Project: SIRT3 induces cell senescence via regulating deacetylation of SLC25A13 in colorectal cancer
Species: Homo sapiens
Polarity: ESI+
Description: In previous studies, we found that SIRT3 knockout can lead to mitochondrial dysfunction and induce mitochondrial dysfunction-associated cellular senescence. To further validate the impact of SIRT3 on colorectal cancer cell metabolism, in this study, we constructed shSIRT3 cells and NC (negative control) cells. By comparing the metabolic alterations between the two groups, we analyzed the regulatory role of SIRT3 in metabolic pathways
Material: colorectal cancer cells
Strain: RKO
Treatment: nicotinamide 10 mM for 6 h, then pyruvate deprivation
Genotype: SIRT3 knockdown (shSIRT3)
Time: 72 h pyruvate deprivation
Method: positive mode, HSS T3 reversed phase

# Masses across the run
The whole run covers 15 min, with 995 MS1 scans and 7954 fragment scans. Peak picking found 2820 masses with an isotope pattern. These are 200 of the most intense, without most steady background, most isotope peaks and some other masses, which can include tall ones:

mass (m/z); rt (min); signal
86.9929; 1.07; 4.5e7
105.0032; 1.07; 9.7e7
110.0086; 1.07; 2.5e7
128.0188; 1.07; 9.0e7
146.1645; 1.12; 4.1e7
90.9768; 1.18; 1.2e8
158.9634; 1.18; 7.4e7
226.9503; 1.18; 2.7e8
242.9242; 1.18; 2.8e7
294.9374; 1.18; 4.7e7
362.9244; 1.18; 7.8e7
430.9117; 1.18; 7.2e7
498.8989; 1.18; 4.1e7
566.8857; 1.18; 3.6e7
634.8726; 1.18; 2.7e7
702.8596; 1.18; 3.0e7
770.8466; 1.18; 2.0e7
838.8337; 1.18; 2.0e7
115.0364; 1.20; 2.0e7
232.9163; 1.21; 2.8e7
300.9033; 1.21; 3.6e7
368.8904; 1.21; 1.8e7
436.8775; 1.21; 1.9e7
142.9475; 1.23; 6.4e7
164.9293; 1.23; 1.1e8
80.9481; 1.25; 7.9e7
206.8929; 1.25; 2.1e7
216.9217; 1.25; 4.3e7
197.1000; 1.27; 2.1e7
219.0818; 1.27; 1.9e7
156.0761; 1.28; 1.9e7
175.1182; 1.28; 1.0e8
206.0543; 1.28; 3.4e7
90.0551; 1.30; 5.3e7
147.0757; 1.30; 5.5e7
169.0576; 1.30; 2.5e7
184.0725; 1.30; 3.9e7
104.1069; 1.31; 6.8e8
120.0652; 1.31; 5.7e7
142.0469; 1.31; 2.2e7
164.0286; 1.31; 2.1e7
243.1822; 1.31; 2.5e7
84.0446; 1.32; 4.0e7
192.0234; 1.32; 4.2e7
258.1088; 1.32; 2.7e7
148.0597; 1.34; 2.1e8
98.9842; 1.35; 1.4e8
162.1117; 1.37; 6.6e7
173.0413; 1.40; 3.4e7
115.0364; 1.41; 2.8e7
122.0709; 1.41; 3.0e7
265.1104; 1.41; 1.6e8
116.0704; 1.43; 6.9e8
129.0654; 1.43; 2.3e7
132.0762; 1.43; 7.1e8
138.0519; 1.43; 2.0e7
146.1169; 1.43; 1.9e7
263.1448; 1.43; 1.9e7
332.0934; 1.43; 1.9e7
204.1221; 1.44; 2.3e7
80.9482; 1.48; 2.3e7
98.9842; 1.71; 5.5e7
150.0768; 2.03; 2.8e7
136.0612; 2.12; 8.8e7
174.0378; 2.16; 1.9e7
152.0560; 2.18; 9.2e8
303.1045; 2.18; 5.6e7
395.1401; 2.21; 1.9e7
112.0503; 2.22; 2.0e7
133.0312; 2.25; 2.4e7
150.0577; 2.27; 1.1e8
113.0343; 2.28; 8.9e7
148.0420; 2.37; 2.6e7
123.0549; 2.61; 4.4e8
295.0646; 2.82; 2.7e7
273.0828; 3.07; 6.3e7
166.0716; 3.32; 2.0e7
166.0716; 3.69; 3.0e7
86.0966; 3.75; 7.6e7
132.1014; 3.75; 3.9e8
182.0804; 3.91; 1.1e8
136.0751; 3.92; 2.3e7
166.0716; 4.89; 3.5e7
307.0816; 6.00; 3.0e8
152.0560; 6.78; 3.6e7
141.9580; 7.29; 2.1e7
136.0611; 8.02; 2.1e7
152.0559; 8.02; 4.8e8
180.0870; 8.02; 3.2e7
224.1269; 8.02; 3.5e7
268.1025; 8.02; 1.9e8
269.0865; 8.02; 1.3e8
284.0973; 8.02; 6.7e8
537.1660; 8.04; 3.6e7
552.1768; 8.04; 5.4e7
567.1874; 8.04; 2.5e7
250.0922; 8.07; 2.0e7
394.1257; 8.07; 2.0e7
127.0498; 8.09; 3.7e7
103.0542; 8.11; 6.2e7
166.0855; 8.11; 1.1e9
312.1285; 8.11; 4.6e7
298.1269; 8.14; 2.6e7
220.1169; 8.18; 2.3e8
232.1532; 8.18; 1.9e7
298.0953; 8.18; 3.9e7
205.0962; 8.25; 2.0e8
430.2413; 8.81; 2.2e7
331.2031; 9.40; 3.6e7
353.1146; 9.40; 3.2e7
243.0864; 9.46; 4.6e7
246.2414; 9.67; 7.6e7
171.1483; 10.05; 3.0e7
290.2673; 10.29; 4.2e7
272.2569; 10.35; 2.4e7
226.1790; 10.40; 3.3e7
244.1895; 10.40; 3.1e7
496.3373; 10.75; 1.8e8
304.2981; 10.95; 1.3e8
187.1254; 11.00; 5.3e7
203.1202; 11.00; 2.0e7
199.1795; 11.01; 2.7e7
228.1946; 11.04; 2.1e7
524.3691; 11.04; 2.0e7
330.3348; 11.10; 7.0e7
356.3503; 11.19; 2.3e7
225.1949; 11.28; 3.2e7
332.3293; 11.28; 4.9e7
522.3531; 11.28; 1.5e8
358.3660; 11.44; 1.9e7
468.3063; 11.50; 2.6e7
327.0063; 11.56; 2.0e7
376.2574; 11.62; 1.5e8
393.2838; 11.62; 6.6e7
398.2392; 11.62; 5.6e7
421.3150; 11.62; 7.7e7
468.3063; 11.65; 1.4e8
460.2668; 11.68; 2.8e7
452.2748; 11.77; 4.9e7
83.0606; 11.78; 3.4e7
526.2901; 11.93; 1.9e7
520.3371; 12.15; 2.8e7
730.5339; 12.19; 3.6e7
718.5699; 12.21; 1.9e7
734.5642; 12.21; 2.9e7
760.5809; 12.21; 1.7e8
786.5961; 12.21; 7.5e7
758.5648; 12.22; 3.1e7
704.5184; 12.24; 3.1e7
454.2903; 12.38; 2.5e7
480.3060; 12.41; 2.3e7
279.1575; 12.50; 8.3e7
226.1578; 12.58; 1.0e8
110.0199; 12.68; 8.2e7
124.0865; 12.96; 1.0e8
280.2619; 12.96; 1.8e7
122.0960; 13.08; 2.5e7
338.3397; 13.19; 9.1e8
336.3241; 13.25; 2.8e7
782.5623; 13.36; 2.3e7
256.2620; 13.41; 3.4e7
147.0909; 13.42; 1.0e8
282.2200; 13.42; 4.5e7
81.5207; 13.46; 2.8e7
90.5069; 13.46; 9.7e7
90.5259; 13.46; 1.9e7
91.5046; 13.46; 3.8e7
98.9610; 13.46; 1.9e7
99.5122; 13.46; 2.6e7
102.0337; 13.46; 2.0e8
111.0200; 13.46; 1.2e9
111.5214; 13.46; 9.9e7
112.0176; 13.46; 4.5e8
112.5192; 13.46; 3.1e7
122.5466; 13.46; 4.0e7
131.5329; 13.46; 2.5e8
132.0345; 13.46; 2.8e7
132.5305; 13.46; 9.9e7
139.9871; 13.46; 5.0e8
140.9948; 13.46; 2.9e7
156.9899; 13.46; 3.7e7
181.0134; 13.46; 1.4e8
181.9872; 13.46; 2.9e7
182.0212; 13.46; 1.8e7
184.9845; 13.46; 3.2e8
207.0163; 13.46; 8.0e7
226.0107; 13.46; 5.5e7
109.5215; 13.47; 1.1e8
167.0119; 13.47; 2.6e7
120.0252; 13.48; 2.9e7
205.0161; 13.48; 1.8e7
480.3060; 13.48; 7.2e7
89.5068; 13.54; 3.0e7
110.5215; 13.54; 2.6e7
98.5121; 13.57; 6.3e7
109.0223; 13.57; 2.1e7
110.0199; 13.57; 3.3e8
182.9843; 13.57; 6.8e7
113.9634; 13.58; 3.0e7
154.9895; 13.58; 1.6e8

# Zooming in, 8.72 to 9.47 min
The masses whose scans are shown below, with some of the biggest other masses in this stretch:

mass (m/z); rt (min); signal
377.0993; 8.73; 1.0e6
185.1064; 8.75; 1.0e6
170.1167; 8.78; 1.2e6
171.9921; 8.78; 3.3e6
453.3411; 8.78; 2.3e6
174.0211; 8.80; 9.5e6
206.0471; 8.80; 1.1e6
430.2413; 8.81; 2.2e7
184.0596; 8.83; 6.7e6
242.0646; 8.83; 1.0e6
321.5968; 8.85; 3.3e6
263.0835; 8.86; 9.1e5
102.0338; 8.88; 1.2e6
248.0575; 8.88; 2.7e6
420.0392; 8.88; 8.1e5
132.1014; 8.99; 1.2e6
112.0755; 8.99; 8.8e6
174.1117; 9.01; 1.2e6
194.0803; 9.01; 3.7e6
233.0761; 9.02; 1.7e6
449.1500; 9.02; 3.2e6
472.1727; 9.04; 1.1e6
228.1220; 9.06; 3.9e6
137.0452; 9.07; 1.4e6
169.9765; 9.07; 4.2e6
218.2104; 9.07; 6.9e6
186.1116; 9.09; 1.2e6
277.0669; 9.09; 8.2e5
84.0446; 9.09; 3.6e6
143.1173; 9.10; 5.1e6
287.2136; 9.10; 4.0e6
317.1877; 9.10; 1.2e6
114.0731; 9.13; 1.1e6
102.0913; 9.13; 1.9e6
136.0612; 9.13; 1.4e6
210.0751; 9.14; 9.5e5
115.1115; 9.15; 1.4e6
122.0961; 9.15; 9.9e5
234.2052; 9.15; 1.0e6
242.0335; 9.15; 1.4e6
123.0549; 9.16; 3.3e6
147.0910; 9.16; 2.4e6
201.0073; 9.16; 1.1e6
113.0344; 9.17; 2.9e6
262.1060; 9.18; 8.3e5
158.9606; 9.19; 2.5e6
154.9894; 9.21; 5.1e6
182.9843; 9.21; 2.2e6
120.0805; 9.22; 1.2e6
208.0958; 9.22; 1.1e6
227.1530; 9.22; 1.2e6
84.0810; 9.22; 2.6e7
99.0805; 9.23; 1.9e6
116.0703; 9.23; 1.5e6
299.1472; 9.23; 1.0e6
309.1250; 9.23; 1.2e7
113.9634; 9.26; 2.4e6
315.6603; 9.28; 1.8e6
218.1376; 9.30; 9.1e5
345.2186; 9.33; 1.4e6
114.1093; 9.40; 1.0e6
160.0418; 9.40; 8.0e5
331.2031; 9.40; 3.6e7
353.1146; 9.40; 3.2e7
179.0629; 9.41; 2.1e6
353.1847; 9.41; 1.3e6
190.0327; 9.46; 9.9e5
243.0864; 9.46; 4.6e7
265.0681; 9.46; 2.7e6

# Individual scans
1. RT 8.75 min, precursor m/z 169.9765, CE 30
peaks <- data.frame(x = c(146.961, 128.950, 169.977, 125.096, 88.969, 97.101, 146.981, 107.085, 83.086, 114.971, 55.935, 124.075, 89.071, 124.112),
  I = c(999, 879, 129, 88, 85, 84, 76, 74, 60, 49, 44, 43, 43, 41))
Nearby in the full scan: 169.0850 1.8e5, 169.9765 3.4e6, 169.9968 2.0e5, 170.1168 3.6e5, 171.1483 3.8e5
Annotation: Likely inorganic or metal-containing ion. Estimated probability 0.80.

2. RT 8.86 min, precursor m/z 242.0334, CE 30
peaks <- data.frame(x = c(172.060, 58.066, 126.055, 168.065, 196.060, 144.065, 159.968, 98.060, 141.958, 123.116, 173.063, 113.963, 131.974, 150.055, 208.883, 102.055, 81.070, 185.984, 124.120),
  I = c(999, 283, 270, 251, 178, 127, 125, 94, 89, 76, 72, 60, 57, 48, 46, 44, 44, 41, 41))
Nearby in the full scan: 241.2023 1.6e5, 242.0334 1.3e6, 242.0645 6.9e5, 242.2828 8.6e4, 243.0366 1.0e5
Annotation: Fragments with one fitting formula: 168.065 C8H10NO3+, 144.065 C6H10NO3+, 126.055 C6H8NO2+, 98.060 C5H8NO+.

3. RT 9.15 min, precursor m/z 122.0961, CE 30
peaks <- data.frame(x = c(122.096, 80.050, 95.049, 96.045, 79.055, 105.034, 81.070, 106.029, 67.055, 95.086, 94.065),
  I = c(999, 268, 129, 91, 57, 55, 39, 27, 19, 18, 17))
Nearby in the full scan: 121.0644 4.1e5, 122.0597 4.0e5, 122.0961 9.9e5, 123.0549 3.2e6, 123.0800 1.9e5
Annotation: Likely formula C8H11N ([M+H]+, ion C8H12N+). Estimated probability 0.89.
Peaks: 122.096: precursor; 95.086: C7H11+ (loss of HCN); 94.065: C6H8N+ (loss of C2H4); 81.070: C6H9+ (loss of C2H3N); 80.050: C5H6N+ (loss of C3H6); 79.055: C6H7+ (loss of C2H5N); 67.055: C5H7+ (loss of C3H5N)

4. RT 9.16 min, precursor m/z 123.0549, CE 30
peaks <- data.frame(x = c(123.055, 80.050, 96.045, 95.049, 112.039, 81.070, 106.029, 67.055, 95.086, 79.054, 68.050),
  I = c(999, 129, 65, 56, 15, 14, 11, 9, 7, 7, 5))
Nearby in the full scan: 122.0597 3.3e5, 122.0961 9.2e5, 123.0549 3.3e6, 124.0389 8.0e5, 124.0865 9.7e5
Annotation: Tentatively Nicotinamide, NC(=O)c1cccnc1 (C6H6N2O, [M+H]+). Estimated probability 0.57.
Peaks: 123.055: precursor; 106.029: C6H4NO+ (loss of NH3); 96.045: C5H6NO+ (loss of HCN); 80.050: C5H6N+ (loss of HNCO); 68.050: C4H6N+ (loss of C2HNO); 67.055: C5H7+ (loss of CN2O)
Structure candidates for C6H6N2O [M+H]+, most likely first: Nicotinamide, NC(=O)c1cccnc1 (0.57); something else (0.43)

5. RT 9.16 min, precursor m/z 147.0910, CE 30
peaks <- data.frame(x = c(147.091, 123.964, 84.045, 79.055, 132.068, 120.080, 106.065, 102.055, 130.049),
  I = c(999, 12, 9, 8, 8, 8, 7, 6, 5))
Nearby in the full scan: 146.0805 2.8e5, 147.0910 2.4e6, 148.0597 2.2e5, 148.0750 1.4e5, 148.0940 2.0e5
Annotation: Best ion formula, uncertain: C9H11N2+.

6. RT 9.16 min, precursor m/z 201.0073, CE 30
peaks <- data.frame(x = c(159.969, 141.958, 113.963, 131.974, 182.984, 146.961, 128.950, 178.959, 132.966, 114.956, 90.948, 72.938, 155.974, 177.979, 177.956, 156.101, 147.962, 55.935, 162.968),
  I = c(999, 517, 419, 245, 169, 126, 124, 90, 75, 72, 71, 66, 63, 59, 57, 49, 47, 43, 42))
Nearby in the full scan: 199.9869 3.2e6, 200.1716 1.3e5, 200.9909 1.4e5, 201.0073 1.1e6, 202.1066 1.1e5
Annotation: Likely inorganic or metal-containing ion. Estimated probability 0.80.

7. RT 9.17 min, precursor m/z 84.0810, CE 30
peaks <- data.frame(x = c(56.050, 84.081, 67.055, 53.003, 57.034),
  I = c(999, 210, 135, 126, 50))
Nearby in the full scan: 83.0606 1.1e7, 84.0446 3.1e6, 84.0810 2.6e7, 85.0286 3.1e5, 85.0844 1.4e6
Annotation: Likely formula C5H9N ([M+H]+, ion C5H10N+). Estimated probability 0.71.
Peaks: 84.081: precursor; 67.055: C5H7+ (loss of NH3); 56.050: C3H6N+ (loss of C2H4)
Structure candidates for C5H9N [M+H]+, most likely first: Pentanenitrile, CCCCC#N (0.31); 2-methyl-3-methylideneazetidine, C=C1CNC1C (0.04); something else (0.65)

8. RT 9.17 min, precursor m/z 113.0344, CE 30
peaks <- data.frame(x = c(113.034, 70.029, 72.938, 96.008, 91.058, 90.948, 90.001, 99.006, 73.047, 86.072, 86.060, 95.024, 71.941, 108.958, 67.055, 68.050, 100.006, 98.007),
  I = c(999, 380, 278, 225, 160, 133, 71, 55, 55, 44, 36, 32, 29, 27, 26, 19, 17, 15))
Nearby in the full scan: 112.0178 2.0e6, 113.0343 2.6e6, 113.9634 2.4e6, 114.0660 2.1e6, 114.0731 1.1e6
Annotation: Tentatively Uracil, O=c1cc[nH]c(=O)[nH]1 (C4H4N2O2, [M+H]+).

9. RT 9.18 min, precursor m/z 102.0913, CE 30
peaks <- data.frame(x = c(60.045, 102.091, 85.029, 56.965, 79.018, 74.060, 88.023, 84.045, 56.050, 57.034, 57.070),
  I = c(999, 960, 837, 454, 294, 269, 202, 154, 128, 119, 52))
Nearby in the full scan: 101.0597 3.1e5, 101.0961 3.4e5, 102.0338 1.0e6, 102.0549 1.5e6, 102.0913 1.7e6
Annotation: The ion is C5H12NO+. The spectrum may be mixed.

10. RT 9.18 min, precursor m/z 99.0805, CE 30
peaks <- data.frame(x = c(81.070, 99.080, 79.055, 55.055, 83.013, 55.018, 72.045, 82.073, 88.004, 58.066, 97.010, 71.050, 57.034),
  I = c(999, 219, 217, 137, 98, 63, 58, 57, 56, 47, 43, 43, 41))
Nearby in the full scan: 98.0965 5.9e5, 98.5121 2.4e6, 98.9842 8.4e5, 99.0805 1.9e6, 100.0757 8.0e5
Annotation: Likely formula C6H10O ([M+H]+, ion C6H11O+). Estimated probability 0.78. The spectrum may be mixed.
Peaks: 99.080: precursor; 81.070: C6H9+ (loss of H2O); 71.050: C4H7O+ (loss of C2H4); 57.034: C3H5O+ (loss of C3H6); 55.055: C4H7+ (loss of C2H4O); 55.018: C3H3O+ (loss of C3H8)
Structure candidates for C6H10O [M+H]+, most likely first: Cyclohexanone, O=C1CCCCC1 (0.25); 3-methylcyclopentanone, CC1CCC(=O)C1 (0.08); 4-hexen-3-one, CC=CC(=O)CC (0.07); something else (0.60)

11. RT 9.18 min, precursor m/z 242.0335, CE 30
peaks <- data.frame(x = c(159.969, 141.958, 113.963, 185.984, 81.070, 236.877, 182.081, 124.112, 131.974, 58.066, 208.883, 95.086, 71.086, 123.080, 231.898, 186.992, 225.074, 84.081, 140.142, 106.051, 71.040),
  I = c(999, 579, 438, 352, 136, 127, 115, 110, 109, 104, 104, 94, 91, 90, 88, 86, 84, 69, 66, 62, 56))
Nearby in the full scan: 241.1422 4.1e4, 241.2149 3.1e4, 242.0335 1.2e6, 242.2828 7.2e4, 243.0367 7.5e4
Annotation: Likely inorganic or metal-containing ion. This scan alone may not settle the call. Estimated probability 0.78.

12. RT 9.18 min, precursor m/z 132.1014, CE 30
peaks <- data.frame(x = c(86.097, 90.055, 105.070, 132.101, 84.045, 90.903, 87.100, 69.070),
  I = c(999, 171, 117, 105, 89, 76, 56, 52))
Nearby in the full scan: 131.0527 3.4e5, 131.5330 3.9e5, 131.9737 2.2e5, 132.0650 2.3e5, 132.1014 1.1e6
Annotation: [M+H]+ of C6H13NO2; a weak lead is Leucine, CC(C)CC(N)C(=O)O or something close to it. Estimated probability 0.67. The spectrum may be mixed.
Peaks: 132.101: precursor; 90.055: C3H8NO2+ (loss of C3H6); 86.097: C5H12N+ (loss of CH2O2); 84.045: C4H6NO+; 69.070: C5H9+ (loss of CH5NO2)

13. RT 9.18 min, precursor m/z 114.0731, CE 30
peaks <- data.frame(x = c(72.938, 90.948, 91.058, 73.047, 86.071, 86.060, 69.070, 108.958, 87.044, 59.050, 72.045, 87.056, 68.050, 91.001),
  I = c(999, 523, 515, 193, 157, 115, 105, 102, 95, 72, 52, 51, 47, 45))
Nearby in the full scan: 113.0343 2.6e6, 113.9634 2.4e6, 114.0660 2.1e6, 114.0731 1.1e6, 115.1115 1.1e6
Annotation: Unassigned. The spectrum may be mixed.

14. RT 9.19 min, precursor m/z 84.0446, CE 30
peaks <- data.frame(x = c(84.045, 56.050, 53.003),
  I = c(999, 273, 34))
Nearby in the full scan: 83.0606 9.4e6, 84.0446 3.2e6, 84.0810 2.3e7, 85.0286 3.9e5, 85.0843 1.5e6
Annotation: Precursor loses CO to 56.050. The spectrum may be mixed.

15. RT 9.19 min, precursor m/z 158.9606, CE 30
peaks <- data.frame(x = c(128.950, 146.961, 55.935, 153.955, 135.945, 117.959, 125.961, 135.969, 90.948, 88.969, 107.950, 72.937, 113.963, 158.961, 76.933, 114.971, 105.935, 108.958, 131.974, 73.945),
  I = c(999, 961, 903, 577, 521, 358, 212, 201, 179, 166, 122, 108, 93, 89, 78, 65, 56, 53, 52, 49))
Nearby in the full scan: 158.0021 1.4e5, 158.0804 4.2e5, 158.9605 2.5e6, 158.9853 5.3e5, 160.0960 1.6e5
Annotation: Likely inorganic or metal-containing ion. Estimated probability 0.80.

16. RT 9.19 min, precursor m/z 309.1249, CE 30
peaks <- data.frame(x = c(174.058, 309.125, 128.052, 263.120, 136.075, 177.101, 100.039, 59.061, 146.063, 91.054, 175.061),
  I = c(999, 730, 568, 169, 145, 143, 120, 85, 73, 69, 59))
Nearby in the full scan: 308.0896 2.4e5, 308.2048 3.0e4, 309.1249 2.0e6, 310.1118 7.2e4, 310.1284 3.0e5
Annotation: [M+H]+ of C15H20N2O3S, probably benzylpenilloic acid, CC1(C)SC(CNC(=O)Cc2ccccc2)NC1C(=O)O. Estimated probability 0.78.
Peaks: 309.125: precursor; 177.101: C10H13N2O+ (loss of C5H8O2S); 174.058: C7H12NO2S+ (piece *CC1NC(C(=O)O)C(C)(C)S1); 146.063: C6H12NOS+ (loss of C9H9NO2); 136.075: C8H10NO+ (piece *NC(=O)Cc1ccccc1); 128.052: C6H10NS+ (loss of C9H11NO3); 100.039: C4H6NO2+; 91.054: C7H7+ benzyl/tropylium; 59.061: C2H7N2+
Structure candidates for C15H20N2O3S [M+H]+, most likely first: benzylpenilloic acid, CC1(C)SC(CNC(=O)Cc2ccccc2)NC1C(=O)O (0.78); something else (0.22)

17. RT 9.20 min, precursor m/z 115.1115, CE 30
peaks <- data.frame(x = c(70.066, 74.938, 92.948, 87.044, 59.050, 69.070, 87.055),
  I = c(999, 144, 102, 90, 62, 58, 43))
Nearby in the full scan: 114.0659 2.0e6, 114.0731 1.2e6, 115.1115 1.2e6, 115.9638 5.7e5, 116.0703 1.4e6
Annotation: Fragments with one fitting formula: 70.066 C4H8N+, 69.070 C5H9+. Commonly read as 70.066 (proline immonium), though other structures fit.

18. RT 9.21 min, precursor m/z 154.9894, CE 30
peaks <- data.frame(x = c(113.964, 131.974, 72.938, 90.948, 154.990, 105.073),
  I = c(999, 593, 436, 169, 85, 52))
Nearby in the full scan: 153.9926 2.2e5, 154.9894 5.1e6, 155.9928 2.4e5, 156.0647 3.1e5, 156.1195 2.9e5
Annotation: Likely inorganic or metal-containing ion. Estimated probability 0.80.

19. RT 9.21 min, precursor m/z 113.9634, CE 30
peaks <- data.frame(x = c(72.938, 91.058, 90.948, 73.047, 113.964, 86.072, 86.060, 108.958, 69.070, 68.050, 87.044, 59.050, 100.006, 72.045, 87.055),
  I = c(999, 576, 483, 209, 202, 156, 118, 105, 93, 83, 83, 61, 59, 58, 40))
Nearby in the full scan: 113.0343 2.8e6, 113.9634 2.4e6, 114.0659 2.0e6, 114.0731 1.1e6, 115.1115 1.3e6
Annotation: Not annotated. The spectrum may be mixed.

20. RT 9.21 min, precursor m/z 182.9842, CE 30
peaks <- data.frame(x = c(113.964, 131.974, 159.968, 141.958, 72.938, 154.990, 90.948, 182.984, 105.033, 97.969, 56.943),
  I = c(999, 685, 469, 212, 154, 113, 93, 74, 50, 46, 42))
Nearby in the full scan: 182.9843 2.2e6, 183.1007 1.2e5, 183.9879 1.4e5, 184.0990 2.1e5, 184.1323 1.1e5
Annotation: Likely inorganic or metal-containing ion. Estimated probability 0.80.

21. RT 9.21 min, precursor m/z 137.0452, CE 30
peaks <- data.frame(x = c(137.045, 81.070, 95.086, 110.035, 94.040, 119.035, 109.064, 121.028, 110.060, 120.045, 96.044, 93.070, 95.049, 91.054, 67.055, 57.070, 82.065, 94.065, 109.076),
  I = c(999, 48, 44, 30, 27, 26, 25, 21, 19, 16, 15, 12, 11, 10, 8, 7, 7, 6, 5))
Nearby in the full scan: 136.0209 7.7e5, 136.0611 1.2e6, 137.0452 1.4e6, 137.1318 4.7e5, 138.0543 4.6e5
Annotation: The ion is C5H5N4O+.

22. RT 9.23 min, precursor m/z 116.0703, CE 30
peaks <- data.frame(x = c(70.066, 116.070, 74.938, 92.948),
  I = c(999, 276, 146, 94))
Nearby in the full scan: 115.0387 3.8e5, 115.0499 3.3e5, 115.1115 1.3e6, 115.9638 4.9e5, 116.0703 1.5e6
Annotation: Tentatively Proline, O=C(O)C1CCCN1 (C5H9NO2, [M+H]+). Estimated probability 0.61. Class: Carboxylic acids and derivatives.
Peaks: 116.070: precursor; 70.066: C4H8N+ (loss of CH2O2)
Structure candidates for C5H9NO2 [M+H]+, most likely first: Proline, O=C(O)C1CCCN1 (0.61); 2-(prop-1-enylamino)acetic acid, CC=CNCC(=O)O (0.03); something else (0.36)

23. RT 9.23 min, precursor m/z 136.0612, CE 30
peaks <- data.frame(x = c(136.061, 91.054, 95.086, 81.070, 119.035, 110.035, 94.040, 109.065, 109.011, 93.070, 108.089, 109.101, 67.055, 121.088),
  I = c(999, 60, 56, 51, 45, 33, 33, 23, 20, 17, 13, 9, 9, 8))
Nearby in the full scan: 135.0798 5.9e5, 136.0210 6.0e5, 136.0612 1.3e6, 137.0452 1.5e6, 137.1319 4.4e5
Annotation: The ion is C5H6N5+. May be an in-source fragment. The spectrum may be mixed.

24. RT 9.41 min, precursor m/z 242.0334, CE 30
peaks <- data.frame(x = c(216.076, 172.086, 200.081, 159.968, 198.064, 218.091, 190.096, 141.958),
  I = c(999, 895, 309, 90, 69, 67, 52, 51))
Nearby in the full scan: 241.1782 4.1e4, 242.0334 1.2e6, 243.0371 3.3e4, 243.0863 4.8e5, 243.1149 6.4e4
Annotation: Likely inorganic or metal-containing ion. This scan alone may not settle the call. Estimated probability 0.78.

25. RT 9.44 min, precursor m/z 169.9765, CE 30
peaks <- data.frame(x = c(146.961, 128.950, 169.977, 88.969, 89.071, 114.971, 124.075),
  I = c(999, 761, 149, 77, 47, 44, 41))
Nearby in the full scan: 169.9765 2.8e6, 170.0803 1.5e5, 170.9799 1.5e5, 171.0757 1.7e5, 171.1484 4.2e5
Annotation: Likely inorganic or metal-containing ion. Estimated probability 0.80.

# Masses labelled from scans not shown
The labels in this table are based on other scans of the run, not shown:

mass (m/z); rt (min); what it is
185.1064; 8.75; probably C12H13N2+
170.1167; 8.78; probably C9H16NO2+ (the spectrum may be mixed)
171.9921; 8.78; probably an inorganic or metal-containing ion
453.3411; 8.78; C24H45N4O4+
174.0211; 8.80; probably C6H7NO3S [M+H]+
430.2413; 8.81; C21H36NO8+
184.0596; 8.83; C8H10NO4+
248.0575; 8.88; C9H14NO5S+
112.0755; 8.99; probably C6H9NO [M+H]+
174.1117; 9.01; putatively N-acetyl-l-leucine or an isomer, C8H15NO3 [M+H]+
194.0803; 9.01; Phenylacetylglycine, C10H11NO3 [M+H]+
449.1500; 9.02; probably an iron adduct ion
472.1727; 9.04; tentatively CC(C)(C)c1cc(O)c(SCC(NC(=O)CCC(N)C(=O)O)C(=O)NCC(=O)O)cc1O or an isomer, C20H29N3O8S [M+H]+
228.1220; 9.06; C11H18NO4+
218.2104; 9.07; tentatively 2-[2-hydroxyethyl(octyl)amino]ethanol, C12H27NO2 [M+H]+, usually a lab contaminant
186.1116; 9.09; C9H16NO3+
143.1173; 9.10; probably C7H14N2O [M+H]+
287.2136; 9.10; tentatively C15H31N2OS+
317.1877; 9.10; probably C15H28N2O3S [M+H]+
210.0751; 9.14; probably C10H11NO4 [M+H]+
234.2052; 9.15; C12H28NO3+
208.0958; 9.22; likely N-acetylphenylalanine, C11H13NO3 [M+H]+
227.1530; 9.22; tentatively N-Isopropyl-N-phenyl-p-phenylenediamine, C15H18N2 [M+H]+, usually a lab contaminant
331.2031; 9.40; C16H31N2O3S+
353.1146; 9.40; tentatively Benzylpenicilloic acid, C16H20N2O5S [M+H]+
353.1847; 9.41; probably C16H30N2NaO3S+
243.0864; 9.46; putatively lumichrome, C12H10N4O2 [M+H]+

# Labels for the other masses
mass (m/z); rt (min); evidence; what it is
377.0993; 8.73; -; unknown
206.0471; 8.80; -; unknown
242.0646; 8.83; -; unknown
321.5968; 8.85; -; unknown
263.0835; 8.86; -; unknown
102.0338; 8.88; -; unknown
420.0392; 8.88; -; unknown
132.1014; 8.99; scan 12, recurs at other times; tentatively Leucine or an isomer, C6H13NO2 [M+H]+ (the spectrum may be mixed) (perhaps background, or a peak's tail)
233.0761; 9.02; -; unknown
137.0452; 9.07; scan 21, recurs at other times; probably C5H5N4O+ (perhaps background, or a peak's tail)
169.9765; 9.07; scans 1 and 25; probably an inorganic or metal-containing ion
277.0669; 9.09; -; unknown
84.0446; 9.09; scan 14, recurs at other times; unknown (perhaps background, or a peak's tail)
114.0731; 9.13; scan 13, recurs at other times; unknown (perhaps background, or a peak's tail)
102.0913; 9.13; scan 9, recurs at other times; probably C5H12NO+ (the spectrum may be mixed) (perhaps background, or a peak's tail)
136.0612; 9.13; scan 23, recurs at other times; probably C5H6N5+ (the spectrum may be mixed) (perhaps background, or a peak's tail)
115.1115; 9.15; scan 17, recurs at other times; unknown (perhaps background, or a peak's tail)
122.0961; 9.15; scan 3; probably C8H11N [M+H]+
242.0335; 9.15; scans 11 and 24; probably an inorganic or metal-containing ion
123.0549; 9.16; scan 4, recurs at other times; tentatively Nicotinamide, C6H6N2O [M+H]+ (perhaps background, or a peak's tail)
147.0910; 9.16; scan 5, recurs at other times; tentatively C9H11N2+ (perhaps background, or a peak's tail)
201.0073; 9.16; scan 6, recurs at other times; probably an inorganic or metal-containing ion (perhaps background, or a peak's tail)
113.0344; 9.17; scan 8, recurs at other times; tentatively Uracil, C4H4N2O2 [M+H]+ (perhaps background, or a peak's tail)
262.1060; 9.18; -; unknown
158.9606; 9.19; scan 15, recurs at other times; probably an inorganic or metal-containing ion (perhaps background, or a peak's tail)
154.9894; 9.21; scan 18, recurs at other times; probably an inorganic or metal-containing ion (perhaps background, or a peak's tail)
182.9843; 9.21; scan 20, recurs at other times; probably an inorganic or metal-containing ion (perhaps background, or a peak's tail)
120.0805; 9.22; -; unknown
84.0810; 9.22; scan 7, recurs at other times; probably C5H9N [M+H]+ (perhaps background, or a peak's tail)
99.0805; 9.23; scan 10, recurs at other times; probably C6H10O [M+H]+ (the spectrum may be mixed) (perhaps background, or a peak's tail)
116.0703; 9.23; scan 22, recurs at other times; tentatively Proline, C5H9NO2 [M+H]+ (perhaps background, or a peak's tail)
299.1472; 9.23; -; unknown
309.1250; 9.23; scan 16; likely benzylpenilloic acid, C15H20N2O3S [M+H]+
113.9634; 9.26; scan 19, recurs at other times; unknown (perhaps background, or a peak's tail)
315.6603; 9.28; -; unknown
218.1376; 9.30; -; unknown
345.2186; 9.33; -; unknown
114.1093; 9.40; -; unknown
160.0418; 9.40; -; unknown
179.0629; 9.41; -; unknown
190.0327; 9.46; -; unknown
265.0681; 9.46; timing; probably [M+Na]+ of the molecule that gives 243.0864 (putatively lumichrome)

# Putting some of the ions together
- At 9.46 min, 2 masses probably come from one molecule, putatively lumichrome (C12H10N4O2): 243.0864 [M+H]+ and 265.0681 [M+Na]+.